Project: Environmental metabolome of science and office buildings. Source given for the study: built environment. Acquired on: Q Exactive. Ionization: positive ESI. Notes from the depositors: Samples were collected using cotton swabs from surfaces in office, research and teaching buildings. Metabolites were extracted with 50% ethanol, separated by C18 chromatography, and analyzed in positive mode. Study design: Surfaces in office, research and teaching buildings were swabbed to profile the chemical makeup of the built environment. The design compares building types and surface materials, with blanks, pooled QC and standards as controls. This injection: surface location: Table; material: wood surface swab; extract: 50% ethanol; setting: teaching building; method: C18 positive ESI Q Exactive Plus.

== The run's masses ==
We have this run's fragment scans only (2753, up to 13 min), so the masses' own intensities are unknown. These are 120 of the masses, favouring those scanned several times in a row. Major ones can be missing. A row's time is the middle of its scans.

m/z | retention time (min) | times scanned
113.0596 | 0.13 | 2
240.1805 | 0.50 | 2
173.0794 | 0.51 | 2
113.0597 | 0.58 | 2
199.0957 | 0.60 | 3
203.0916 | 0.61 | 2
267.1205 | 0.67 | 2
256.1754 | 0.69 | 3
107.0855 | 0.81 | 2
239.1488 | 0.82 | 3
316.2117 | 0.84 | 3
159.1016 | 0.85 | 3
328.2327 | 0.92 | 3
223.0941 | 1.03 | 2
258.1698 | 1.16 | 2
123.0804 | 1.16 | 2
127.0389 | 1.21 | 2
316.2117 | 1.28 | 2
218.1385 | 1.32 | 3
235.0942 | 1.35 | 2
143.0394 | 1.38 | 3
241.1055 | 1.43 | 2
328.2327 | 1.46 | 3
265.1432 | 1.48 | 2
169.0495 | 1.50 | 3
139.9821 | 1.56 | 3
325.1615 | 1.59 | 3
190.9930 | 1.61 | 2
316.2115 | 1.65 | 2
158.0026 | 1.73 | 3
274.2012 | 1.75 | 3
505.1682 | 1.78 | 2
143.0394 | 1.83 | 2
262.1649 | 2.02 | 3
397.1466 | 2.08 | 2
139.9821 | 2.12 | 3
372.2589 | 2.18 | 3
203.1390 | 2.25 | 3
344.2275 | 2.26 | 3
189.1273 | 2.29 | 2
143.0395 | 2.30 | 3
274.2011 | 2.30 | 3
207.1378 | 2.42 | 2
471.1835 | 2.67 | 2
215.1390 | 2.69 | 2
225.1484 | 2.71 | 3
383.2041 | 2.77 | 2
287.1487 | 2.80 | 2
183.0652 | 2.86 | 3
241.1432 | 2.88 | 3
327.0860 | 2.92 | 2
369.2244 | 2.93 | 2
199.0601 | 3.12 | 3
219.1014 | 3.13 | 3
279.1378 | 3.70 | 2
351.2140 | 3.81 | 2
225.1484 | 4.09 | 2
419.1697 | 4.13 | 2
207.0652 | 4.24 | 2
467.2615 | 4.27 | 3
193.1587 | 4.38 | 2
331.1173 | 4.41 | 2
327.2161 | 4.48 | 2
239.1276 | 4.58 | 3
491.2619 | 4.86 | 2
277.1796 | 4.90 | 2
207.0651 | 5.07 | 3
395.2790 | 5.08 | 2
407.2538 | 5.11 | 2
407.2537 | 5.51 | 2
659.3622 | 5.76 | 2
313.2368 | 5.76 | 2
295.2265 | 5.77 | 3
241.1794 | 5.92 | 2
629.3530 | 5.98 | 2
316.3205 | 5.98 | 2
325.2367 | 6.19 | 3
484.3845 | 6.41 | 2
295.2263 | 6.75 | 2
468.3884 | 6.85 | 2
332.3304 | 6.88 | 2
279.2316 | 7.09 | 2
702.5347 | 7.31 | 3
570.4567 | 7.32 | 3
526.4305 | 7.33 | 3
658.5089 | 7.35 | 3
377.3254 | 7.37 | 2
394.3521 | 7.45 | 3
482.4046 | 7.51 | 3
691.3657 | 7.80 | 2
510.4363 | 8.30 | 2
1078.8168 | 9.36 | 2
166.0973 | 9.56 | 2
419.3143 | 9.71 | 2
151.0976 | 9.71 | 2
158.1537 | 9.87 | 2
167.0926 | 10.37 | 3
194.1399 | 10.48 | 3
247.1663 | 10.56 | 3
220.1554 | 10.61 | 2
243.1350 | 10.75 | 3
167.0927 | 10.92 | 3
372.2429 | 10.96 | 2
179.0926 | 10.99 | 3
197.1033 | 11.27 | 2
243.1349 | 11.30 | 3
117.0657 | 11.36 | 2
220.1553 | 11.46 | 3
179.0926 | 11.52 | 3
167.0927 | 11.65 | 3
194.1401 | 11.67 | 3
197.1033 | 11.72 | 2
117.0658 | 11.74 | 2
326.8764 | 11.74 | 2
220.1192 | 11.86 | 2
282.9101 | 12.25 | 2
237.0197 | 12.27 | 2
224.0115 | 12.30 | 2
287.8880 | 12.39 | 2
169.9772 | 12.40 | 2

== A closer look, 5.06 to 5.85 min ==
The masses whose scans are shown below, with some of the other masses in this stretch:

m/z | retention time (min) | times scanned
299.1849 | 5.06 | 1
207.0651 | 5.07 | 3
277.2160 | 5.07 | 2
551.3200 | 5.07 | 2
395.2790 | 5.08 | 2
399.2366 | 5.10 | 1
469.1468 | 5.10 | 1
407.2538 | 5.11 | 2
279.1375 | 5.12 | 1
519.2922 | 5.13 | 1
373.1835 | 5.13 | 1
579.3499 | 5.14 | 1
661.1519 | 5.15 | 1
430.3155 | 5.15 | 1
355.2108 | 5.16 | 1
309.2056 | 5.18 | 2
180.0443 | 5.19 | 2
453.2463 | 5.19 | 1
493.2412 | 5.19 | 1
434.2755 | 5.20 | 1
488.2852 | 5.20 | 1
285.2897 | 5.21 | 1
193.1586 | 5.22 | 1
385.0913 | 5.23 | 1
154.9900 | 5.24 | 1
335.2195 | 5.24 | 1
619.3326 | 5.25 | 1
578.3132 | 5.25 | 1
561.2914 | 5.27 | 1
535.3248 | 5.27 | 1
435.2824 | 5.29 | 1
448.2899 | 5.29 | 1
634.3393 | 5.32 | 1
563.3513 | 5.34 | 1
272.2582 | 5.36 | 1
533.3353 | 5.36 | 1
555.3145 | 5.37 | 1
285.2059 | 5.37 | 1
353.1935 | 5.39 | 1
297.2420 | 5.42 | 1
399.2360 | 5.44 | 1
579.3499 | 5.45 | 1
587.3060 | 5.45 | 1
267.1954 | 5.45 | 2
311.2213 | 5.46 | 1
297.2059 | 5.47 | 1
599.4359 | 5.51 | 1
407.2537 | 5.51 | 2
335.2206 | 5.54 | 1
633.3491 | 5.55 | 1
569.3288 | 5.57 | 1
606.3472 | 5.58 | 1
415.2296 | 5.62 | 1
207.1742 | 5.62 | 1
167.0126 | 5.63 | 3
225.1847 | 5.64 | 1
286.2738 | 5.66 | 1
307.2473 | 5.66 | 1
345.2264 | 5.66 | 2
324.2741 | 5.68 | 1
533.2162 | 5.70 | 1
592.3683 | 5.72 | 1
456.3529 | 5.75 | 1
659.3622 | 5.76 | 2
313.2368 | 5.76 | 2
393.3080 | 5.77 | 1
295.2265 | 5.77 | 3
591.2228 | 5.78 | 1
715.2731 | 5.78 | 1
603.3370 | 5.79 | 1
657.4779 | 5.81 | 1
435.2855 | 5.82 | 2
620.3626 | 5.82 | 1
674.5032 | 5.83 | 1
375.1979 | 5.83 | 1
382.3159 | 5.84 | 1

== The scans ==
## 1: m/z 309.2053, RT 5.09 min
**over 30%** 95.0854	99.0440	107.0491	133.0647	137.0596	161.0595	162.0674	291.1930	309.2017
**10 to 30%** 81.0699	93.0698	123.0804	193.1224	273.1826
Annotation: Likely formula C18H28O4 ([M+H]+, ion C18H29O4+). A better scan would help confirm this. (p = 0.71).
Assigned peaks: 193.1224 C12H17O2+; 162.0674 C10H10O2+•; 161.0595 C10H9O2+; 137.0596 C8H9O2+; 133.0647 C9H9O+; 123.0804 C8H11O+; 107.0491 C7H7O+; 99.0440 C5H7O2+; 95.0854 C7H11+; 93.0698 C7H9+; 81.0699 C6H9+

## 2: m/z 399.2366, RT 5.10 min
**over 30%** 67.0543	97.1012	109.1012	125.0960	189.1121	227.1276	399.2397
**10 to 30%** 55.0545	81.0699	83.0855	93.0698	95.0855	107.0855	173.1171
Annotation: Likely formula C21H34O7 ([M+H]+, ion C21H35O7+). (p = 0.72).
Assigned peaks: 399.2397 C21H35O7+ precursor; 227.1276 C12H19O4+; 189.1121 C9H17O4+; 173.1171 C9H17O3+; 125.0960 C8H13O+; 109.1012 C8H13+; 107.0855 C8H11+; 97.1012 C7H13+; 95.0855 C7H11+; 93.0698 C7H9+; 83.0855 C6H11+; 81.0699 C6H9+; 67.0543 C5H7+; 55.0545 C4H7+

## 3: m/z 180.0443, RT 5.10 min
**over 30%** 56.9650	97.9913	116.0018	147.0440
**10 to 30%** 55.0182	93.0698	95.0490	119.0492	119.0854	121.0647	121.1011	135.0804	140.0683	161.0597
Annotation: Small ions: 55.0182 C3H3O+. Formula: undetermined. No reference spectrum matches.

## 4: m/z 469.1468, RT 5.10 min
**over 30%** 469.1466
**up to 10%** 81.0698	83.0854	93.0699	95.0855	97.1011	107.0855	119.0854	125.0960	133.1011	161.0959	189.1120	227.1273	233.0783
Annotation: Tentative composition C23H26NaO9+. (p = 0.67).
Assigned peaks: 469.1466 C23H26NaO9+ precursor; 233.0783 C11H14NaO4+; 227.1273 C12H19O4+; 189.1120 C9H17O4+; 161.0959 C11H13O+; 133.1011 C10H13+; 125.0960 C8H13O+; 119.0854 C9H11+; 107.0855 C8H11+; 97.1011 C7H13+; 95.0855 C7H11+; 93.0699 C7H9+; 83.0854 C6H11+; 81.0698 C6H9+

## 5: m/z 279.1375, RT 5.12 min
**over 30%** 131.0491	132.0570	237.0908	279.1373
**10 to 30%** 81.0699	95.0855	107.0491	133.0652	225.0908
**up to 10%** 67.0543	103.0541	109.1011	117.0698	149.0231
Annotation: Tentative composition C19H19O2+. (p = 0.68).
Assigned peaks: 279.1373 C19H19O2+ precursor; 237.0908 C16H13O2+ loss of C3H6; 225.0908 C15H13O2+ loss of C4H6; 133.0652 C9H9O+; 132.0570 C9H8O+•; 131.0491 C9H7O+; 117.0698 C9H9+; 109.1011 C8H13+; 107.0491 C7H7O+; 103.0541 C8H7+; 95.0855 C7H11+; 81.0699 C6H9+; 67.0543 C5H7+

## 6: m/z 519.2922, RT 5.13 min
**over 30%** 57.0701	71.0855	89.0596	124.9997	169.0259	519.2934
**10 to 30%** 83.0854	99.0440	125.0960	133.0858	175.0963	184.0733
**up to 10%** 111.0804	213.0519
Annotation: Likely formula C27H44O8 ([M+Na]+, ion C27H44NaO8+). A better scan would help confirm this. (p = 0.74).
Assigned peaks: 519.2934 C27H44NaO8+ precursor; 213.0519 C11H10NaO3+; 175.0963 C8H15O4+; 169.0259 C9H6NaO2+; 125.0960 C8H13O+; 111.0804 C7H11O+; 99.0440 C5H7O2+; 83.0854 C6H11+; 71.0855 C5H11+; 57.0701 C4H9+

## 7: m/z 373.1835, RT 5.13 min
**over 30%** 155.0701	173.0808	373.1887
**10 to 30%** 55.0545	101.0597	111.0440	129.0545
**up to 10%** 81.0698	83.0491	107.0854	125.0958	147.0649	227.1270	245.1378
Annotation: Likely formula C18H28O8 ([M+H]+, ion C18H29O8+). (p = 0.83).
Possible structures for C18H28O8 [M+H]+ (probability): O=C1CCCCC(=O)OCCOC(=O)CCCCC(=O)OCCCCO1 (in silico): 0.12; O=C1CCCCC(=O)OCCCCOC(=O)CCC(=O)OCCCCO1 (in silico): 0.03; none of these: 0.85
Assigned peaks: 373.1887 C18H29O8+ precursor; 245.1378 C12H21O5+; 227.1270 C12H19O4+; 173.0808 C8H13O4+; 155.0701 C8H11O3+; 147.0649 C6H11O4+; 129.0545 C6H9O3+; 125.0958 C8H13O+; 111.0440 C6H7O2+; 107.0854 C8H11+; 101.0597 C5H9O2+; 83.0491 C5H7O+; 81.0698 C6H9+; 55.0545 C4H7+

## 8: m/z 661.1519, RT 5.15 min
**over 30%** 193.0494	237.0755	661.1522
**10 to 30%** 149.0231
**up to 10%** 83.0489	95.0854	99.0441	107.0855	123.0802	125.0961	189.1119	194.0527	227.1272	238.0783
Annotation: Likely formula C32H30O14 ([M+Na]+, ion C32H30NaO14+). (p = 0.81). Class: Benzene and substituted derivatives.
Possible structures for C32H30O14 [M+Na]+ (probability): O=C(OCCO)c1ccc(C(=O)OCCOC(=O)c2ccc(C(=O)OCCOC(=O)c3ccc(C(=O)OCCO)cc3)cc2)cc1: 0.46; O=C(OCCO)c1cccc(C(=O)OCCOC(=O)c2ccc(C(=O)OCCOC(=O)c3cccc(C(=O)OCCO)c3)cc2)c1: 0.03; none of these: 0.51
Assigned peaks: 661.1522 C32H30NaO14+ precursor; 237.0755 C12H13O5+; 193.0494 C10H9O4+; 149.0231 C8H5O3+

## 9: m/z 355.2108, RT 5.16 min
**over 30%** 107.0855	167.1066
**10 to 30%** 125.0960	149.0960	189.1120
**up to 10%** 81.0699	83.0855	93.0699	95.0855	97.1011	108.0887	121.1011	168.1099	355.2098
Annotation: Likely formula C19H30O6 ([M+H]+, ion C19H31O6+). (p = 0.89).
Assigned peaks: 355.2098 C19H31O6+ precursor; 189.1120 C9H17O4+; 167.1066 C10H15O2+; 149.0960 C10H13O+; 125.0960 C8H13O+; 121.1011 C9H13+; 107.0855 C8H11+; 97.1011 C7H13+; 95.0855 C7H11+; 93.0699 C7H9+; 81.0699 C6H9+

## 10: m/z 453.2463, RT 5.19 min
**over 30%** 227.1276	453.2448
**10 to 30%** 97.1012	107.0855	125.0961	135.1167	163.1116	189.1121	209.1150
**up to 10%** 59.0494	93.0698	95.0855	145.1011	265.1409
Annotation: Possibly a dimer of the ion at 227.1276. Small ions: 163.1116 C11H15O+, 145.1011 C11H13+, 135.1167 C10H15+, 125.0961 C8H13O+, 107.0855 C8H11+, 97.1012 C7H13+, 95.0855 C7H11+, 93.0698 C7H9+, 59.0494 C3H7O+. Tentative formulas, best first: C22H38NaO8+ 0.12. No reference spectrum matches.

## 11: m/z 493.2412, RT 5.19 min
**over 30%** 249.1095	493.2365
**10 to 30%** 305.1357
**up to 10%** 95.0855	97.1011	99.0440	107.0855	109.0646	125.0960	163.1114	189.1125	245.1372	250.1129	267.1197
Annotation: Small ions: 125.0960 C8H13O+, 107.0855 C8H11+, 99.0440 C5H7O2+. Formula: undetermined. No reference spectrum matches.

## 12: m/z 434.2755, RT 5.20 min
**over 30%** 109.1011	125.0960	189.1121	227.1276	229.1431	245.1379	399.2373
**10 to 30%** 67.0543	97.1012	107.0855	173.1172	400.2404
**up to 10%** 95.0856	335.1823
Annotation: Likely formula C21H36O8 ([M+NH4]+, ion C21H40NO8+). (p = 0.97).
Assigned peaks: 399.2373 C21H35O7+ loss of H2O + NH3; 245.1379 C12H21O5+; 229.1431 C12H21O4+; 227.1276 C12H19O4+; 189.1121 C9H17O4+; 173.1172 C9H17O3+; 125.0960 C8H13O+; 109.1011 C8H13+; 107.0855 C8H11+; 97.1012 C7H13+; 95.0856 C7H11+; 67.0543 C5H7+

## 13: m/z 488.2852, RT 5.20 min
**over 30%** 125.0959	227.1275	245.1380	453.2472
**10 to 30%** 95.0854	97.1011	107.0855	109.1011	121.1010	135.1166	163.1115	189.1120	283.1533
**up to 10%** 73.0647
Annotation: Neutral losses: H2O + NH3 to 453.2472. Tentative formulas, best first: C24H42NO9+ 0.85. The first would be C24H38O9 as [M+NH4]+. Assuming C24H42NO9+: peaks explained: 453.2472 C24H37O8+, 283.1533 C15H23O5+, 245.1380 C12H21O5+, 227.1275 C12H19O4+, 189.1120 C9H17O4+, 163.1115 C11H15O+, 135.1166 C10H15+, 125.0959 C8H13O+, 121.1010 C9H13+, 109.1011 C8H13+, 107.0855 C8H11+, 97.1011 C7H13+, 95.0854 C7H11+, 73.0647 C4H9O+. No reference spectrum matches.

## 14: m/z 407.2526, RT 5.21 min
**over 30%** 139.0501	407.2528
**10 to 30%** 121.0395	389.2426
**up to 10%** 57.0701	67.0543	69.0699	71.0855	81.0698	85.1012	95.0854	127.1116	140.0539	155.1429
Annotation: Tentative composition C22H35N2O5+. A better scan would help confirm this. (p = 0.63).
Possible structures for C22H34N2O5 [M+H]+ (probability): O=C(O)CCCCCCCCCCCCCCC(=O)Nc1ncccc1C(=O)O (in silico): 0.10; none of these: 0.90
Assigned peaks: 407.2528 C22H35N2O5+ precursor; 389.2426 C22H33N2O4+ loss of H2O; 155.1429 C10H19O+; 139.0501 C6H7N2O2+; 127.1116 C8H15O+; 121.0395 C6H5N2O+; 95.0854 C7H11+; 85.1012 C6H13+; 81.0698 C6H9+; 71.0855 C5H11+; 57.0701 C4H9+

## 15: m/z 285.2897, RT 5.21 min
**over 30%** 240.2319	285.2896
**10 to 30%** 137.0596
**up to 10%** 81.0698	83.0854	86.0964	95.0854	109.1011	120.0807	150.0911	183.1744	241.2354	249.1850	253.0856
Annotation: Likely N-[3-(Dimethylamino)propyl]dodecanamide, CCCCCCCCCCCC(=O)NCCCN(C)C or a close isomer (C17H36N2O, [M+H]+). (p = 0.75).
Assigned peaks: 285.2896 C17H37N2O+ precursor; 240.2319 C15H30NO+ loss of C2H7N

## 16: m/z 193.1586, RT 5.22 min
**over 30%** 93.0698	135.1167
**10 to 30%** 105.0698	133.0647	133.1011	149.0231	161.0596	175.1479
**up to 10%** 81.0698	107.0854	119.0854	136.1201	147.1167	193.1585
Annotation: Likely formula C13H20O ([M+H]+, ion C13H21O+). (p = 0.78).
Possible structures for C13H20O [M+H]+ (probability): Ionone, CC(=O)C=CC1C(C)=CCCC1(C)C: 0.05; 1-(3-methyl-6-prop-1-en-2-ylcyclohex-2-en-1-yl)propan-2-one, C=C(C)C1CCC(C)=CC1CC(C)=O: 0.05; pseudoionone, CC(=O)C=CC=C(C)CCC=C(C)C: 0.04; none of these: 0.86
Assigned peaks: 193.1585 C13H21O+ precursor; 175.1479 C13H19+ loss of H2O; 147.1167 C11H15+ loss of C2H6O; 135.1167 C10H15+ loss of C3H6O; 133.1011 C10H13+ loss of C3H8O; 119.0854 C9H11+ loss of C4H10O; 107.0854 C8H11+ loss of C5H10O; 105.0698 C8H9+ loss of C5H12O; 93.0698 C7H9+; 81.0698 C6H9+

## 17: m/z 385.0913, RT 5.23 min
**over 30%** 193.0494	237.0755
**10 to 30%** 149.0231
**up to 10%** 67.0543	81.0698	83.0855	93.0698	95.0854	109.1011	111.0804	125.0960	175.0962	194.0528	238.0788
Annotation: Ion formula C20H17O8+; adduct and structure open. (p = 0.91).
Assigned peaks: 237.0755 C12H13O5+; 193.0494 C10H9O4+; 149.0231 C8H5O3+

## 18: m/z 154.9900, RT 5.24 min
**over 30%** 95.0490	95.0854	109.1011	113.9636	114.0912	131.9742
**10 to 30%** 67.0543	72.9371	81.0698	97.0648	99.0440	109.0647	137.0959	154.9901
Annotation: Reads as iron adduct ion (FeC4H7N2O+). A better scan would help confirm this. (p = 0.94)

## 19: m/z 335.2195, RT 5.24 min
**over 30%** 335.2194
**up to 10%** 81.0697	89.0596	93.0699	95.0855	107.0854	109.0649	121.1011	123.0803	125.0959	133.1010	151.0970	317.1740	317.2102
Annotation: Tentative composition C18H32NaO4+. (p = 0.56).
Assigned peaks: 335.2194 C18H32NaO4+ precursor; 151.0970 C6H15O4+; 133.1010 C10H13+; 125.0959 C8H13O+; 123.0803 C8H11O+; 121.1011 C9H13+; 109.0649 C7H9O+; 107.0854 C8H11+; 95.0855 C7H11+; 93.0699 C7H9+; 81.0697 C6H9+

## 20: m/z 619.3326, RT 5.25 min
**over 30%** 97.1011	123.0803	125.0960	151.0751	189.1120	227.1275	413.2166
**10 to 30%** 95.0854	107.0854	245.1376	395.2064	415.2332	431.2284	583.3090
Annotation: Tentative composition C30H51O13+.
Assigned peaks: 583.3090 C30H47O11+ loss of 2 H2O; 431.2284 C21H35O9+; 415.2332 C21H35O8+; 413.2166 C21H33O8+; 395.2064 C21H31O7+; 245.1376 C12H21O5+; 227.1275 C12H19O4+; 189.1120 C9H17O4+; 151.0751 C9H11O2+; 125.0960 C8H13O+; 123.0803 C8H11O+; 107.0854 C8H11+; 97.1011 C7H13+; 95.0854 C7H11+

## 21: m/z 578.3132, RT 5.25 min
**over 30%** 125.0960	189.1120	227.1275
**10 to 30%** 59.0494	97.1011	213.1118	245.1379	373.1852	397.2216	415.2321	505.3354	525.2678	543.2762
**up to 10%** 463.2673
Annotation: Neutral losses: H2O + NH3 to 543.2762. Small ions: 125.0960 C8H13O+, 97.1011 C7H13+, 59.0494 C3H7O+. Tentative formulas, best first: C31H48NO7S+ 0.16. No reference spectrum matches.

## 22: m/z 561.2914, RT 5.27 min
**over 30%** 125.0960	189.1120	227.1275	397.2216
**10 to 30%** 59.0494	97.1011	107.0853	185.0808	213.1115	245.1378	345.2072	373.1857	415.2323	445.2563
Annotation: Tentative composition C27H45O12+.
Assigned peaks: 415.2323 C21H35O8+; 397.2216 C21H33O7+; 373.1857 C18H29O8+; 245.1378 C12H21O5+; 227.1275 C12H19O4+; 213.1115 C11H17O4+; 189.1120 C9H17O4+; 185.0808 C9H13O4+; 125.0960 C8H13O+; 107.0853 C8H11+; 97.1011 C7H13+; 59.0494 C3H7O+

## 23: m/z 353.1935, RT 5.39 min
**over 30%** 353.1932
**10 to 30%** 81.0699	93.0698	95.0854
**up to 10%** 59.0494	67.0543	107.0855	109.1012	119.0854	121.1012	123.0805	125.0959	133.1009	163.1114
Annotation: Ion formula C17H30NaO6+; adduct and structure open. Another ion of the same compound would help confirm this. (p = 0.94).
Assigned peaks: 353.1932 C17H30NaO6+ precursor; 163.1114 C11H15O+; 133.1009 C10H13+; 125.0959 C8H13O+; 123.0805 C8H11O+; 121.1012 C9H13+; 119.0854 C9H11+; 109.1012 C8H13+; 107.0855 C8H11+; 95.0854 C7H11+; 93.0698 C7H9+; 81.0699 C6H9+; 67.0543 C5H7+; 59.0494 C3H7O+

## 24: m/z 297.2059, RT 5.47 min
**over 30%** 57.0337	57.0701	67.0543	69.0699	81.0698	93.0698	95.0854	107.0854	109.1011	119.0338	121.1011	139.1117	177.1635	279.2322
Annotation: Ion formula C17H29O4+; adduct and structure open. (p = 0.98).
Assigned peaks: 177.1635 C13H21+; 139.1117 C9H15O+; 121.1011 C9H13+; 119.0338 C4H7O4+; 109.1011 C8H13+; 107.0854 C8H11+; 95.0854 C7H11+; 93.0698 C7H9+; 81.0698 C6H9+; 69.0699 C5H9+; 67.0543 C5H7+; 57.0701 C4H9+; 57.0337 C3H5O+

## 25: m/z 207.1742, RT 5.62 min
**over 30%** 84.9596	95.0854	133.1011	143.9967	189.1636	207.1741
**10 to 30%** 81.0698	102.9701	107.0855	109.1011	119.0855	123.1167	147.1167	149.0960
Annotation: Ion formula C14H23O+; adduct and structure open. (p = 1.00).
Assigned peaks: 207.1741 C14H23O+ precursor; 189.1636 C14H21+ loss of H2O; 149.0960 C10H13O+ loss of C4H10; 147.1167 C11H15+ loss of C3H8O; 133.1011 C10H13+ loss of C4H10O; 123.1167 C9H15+ loss of C5H8O; 119.0855 C9H11+ loss of C5H12O; 109.1011 C8H13+ loss of C6H10O; 107.0855 C8H11+; 95.0854 C7H11+; 81.0698 C6H9+

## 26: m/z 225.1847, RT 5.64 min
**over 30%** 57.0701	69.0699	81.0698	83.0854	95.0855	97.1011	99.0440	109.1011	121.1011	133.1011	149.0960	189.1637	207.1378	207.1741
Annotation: Ion formula C14H25O2+; adduct and structure open. (p = 1.00).
Assigned peaks: 207.1741 C14H23O+ loss of H2O; 189.1637 C14H21+ loss of 2 H2O; 121.1011 C9H13+; 109.1011 C8H13+; 99.0440 C5H7O2+; 97.1011 C7H13+; 95.0855 C7H11+; 83.0854 C6H11+; 81.0698 C6H9+; 69.0699 C5H9+; 57.0701 C4H9+

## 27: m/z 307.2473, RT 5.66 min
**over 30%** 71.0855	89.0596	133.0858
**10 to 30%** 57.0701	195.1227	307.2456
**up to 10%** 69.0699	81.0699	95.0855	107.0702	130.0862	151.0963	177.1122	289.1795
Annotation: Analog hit: 3,6,9,12-Tetraoxatetracosan-1-ol | CCCCCCCCCCCCOCCOCCOCCOCCO | [M+H]+ | delta -56.0626 | -C4H8. Formula C16H34O5, [M+H]+. The link is tentative.
Assigned peaks: 307.2456 C16H35O5+ precursor; 195.1227 C8H19O5+; 177.1122 C8H17O4+; 151.0963 C6H15O4+; 133.0858 C6H13O3+; 107.0702 C4H11O3+; 89.0596 C4H9O2+; 71.0855 C5H11+; 69.0699 C5H9+; 57.0701 C4H9+

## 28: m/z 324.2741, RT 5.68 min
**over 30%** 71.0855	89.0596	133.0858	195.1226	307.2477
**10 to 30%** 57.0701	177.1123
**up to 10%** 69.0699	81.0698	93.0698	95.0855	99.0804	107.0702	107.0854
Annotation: Appears at about the same time as scan 27, and together they fit one molecule, C16H34O5, as [M+H]+ there and [M+NH4]+ here. [M+NH4]+ of C16H34O5; best candidate, uncertain: CCCCCCCCOCCOCCOCCOCCO. (p = 0.65). Class: Organooxygen compounds.
Possible structures for C16H34O5 [M+NH4]+ (probability): CCCCCCCCOCCOCCOCCOCCO: 0.65; none of these: 0.35
Assigned peaks: 307.2477 C16H35O5+ loss of NH3; 195.1226 C8H19O5+; 177.1123 C8H17O4+; 133.0858 C6H13O3+; 107.0854 C8H11+; 107.0702 C4H11O3+; 99.0804 C6H11O+; 95.0855 C7H11+; 93.0698 C7H9+; 89.0596 C4H9O2+; 81.0698 C6H9+; 71.0855 C5H11+; 69.0699 C5H9+; 57.0701 C4H9+

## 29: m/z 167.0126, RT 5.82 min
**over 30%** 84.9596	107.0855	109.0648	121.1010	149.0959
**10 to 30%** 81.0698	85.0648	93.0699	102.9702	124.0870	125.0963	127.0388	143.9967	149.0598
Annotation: Reads as calcium adduct ion (CaC5H7N2O2+). A better scan would help confirm this. (p = 0.87)

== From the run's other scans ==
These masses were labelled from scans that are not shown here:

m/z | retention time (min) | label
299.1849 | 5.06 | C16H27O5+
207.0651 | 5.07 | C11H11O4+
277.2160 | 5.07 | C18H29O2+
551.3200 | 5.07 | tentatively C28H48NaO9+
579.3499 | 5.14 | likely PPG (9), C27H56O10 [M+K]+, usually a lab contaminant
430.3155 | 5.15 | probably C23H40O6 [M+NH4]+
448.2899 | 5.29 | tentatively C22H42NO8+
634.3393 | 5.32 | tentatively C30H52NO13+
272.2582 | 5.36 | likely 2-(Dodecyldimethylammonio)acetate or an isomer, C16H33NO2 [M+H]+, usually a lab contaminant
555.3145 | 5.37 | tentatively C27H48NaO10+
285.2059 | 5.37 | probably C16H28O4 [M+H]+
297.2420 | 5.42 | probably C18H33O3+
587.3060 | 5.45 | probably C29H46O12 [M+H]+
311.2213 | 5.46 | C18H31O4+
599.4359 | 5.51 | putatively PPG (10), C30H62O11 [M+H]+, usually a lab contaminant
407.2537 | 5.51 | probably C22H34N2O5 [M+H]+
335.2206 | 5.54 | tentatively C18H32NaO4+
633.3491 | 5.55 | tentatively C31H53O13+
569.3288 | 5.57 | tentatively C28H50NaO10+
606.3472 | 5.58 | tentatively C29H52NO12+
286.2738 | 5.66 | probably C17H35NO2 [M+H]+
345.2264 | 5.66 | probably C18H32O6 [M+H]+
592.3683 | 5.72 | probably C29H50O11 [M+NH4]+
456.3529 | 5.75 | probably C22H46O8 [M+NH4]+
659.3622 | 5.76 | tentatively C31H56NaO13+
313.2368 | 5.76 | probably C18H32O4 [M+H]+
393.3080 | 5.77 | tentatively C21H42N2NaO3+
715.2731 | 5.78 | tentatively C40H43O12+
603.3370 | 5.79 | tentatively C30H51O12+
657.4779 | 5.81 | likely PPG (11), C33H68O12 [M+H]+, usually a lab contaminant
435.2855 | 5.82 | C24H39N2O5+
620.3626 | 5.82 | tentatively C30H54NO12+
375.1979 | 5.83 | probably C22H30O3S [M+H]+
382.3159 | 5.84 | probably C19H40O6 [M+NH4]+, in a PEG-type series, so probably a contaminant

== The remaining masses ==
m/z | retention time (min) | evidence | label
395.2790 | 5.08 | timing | probably [M+H-H2O]+ of the molecule that gives 430.3155 (C23H40O6)
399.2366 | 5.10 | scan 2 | probably C21H34O7 [M+H]+
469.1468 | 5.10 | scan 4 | tentatively C23H26NaO9+
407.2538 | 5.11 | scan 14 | tentatively C22H35N2O5+
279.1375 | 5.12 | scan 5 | tentatively C19H19O2+
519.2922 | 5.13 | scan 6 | probably C27H44O8 [M+Na]+, in a PEG-type series, so probably a contaminant
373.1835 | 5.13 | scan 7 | probably C18H28O8 [M+H]+
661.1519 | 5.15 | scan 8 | probably C32H30O14 [M+Na]+
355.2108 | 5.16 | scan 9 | probably C19H30O6 [M+H]+
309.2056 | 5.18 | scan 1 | probably C18H28O4 [M+H]+
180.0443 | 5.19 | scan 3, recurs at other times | not assigned (perhaps background, or a peak's tail)
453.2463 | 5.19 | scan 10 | not assigned
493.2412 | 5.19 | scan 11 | not assigned
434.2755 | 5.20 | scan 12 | probably C21H36O8 [M+NH4]+
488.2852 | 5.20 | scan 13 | not assigned
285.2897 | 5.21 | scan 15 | likely N-[3-(Dimethylamino)propyl]dodecanamide or an isomer, C17H36N2O [M+H]+, usually a lab contaminant
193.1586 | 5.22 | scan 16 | probably C13H20O [M+H]+
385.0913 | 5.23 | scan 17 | C20H17O8+
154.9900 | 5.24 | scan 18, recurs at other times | probably an iron adduct ion (perhaps background, or a peak's tail)
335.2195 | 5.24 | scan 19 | tentatively C18H32NaO4+
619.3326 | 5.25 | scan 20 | tentatively C30H51O13+
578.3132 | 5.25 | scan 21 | not assigned
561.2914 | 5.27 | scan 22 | tentatively C27H45O12+
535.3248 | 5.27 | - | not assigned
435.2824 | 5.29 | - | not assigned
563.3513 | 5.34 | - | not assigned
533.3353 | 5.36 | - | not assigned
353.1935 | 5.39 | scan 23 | probably C17H30NaO6+
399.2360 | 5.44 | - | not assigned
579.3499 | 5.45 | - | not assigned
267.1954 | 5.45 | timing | probably [M+H-H2O]+ of the molecule that gives 285.2059 (C16H28O4)
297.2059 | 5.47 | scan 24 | C17H29O4+
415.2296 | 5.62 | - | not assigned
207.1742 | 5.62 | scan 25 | C14H23O+
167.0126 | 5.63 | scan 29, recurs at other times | probably a calcium adduct ion (perhaps background, or a peak's tail)
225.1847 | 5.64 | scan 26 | C14H25O2+
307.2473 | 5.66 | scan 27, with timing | probably [M+H]+ of the molecule that gives 324.2741 (tentatively CCCCCCCCOCCOCCOCCOCCO), usually a lab contaminant
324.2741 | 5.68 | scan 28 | tentatively CCCCCCCCOCCOCCOCCOCCO, C16H34O5 [M+NH4]+, usually a lab contaminant
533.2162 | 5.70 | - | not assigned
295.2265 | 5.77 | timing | probably [M+H-H2O]+ of the molecule that gives 313.2368 (C18H32O4)
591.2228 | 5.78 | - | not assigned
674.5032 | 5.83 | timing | probably [M+NH4]+ of the molecule that gives 657.4779 (likely PPG (11)), usually a lab contaminant

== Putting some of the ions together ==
- At 5.15 min, 2 masses probably come from one molecule, C23H40O6: 430.3155 [M+NH4]+ and 395.2790 [M+H-H2O]+.
- At 5.37 min, 2 masses probably come from one molecule, C16H28O4: 285.2059 [M+H]+ and 267.1954 [M+H-H2O]+.
- At 5.68 min, 2 masses probably come from one molecule, tentatively CCCCCCCCOCCOCCOCCOCCO (C16H34O5), usually a lab contaminant: 324.2741 [M+NH4]+ and 307.2473 [M+H]+.
- At 5.76 min, 2 masses probably come from one molecule, C18H32O4: 313.2368 [M+H]+ and 295.2265 [M+H-H2O]+.
- At 5.81 min, 2 masses probably come from one molecule, likely PPG (11) (C33H68O12), usually a lab contaminant: 657.4779 [M+H]+ and 674.5032 [M+NH4]+.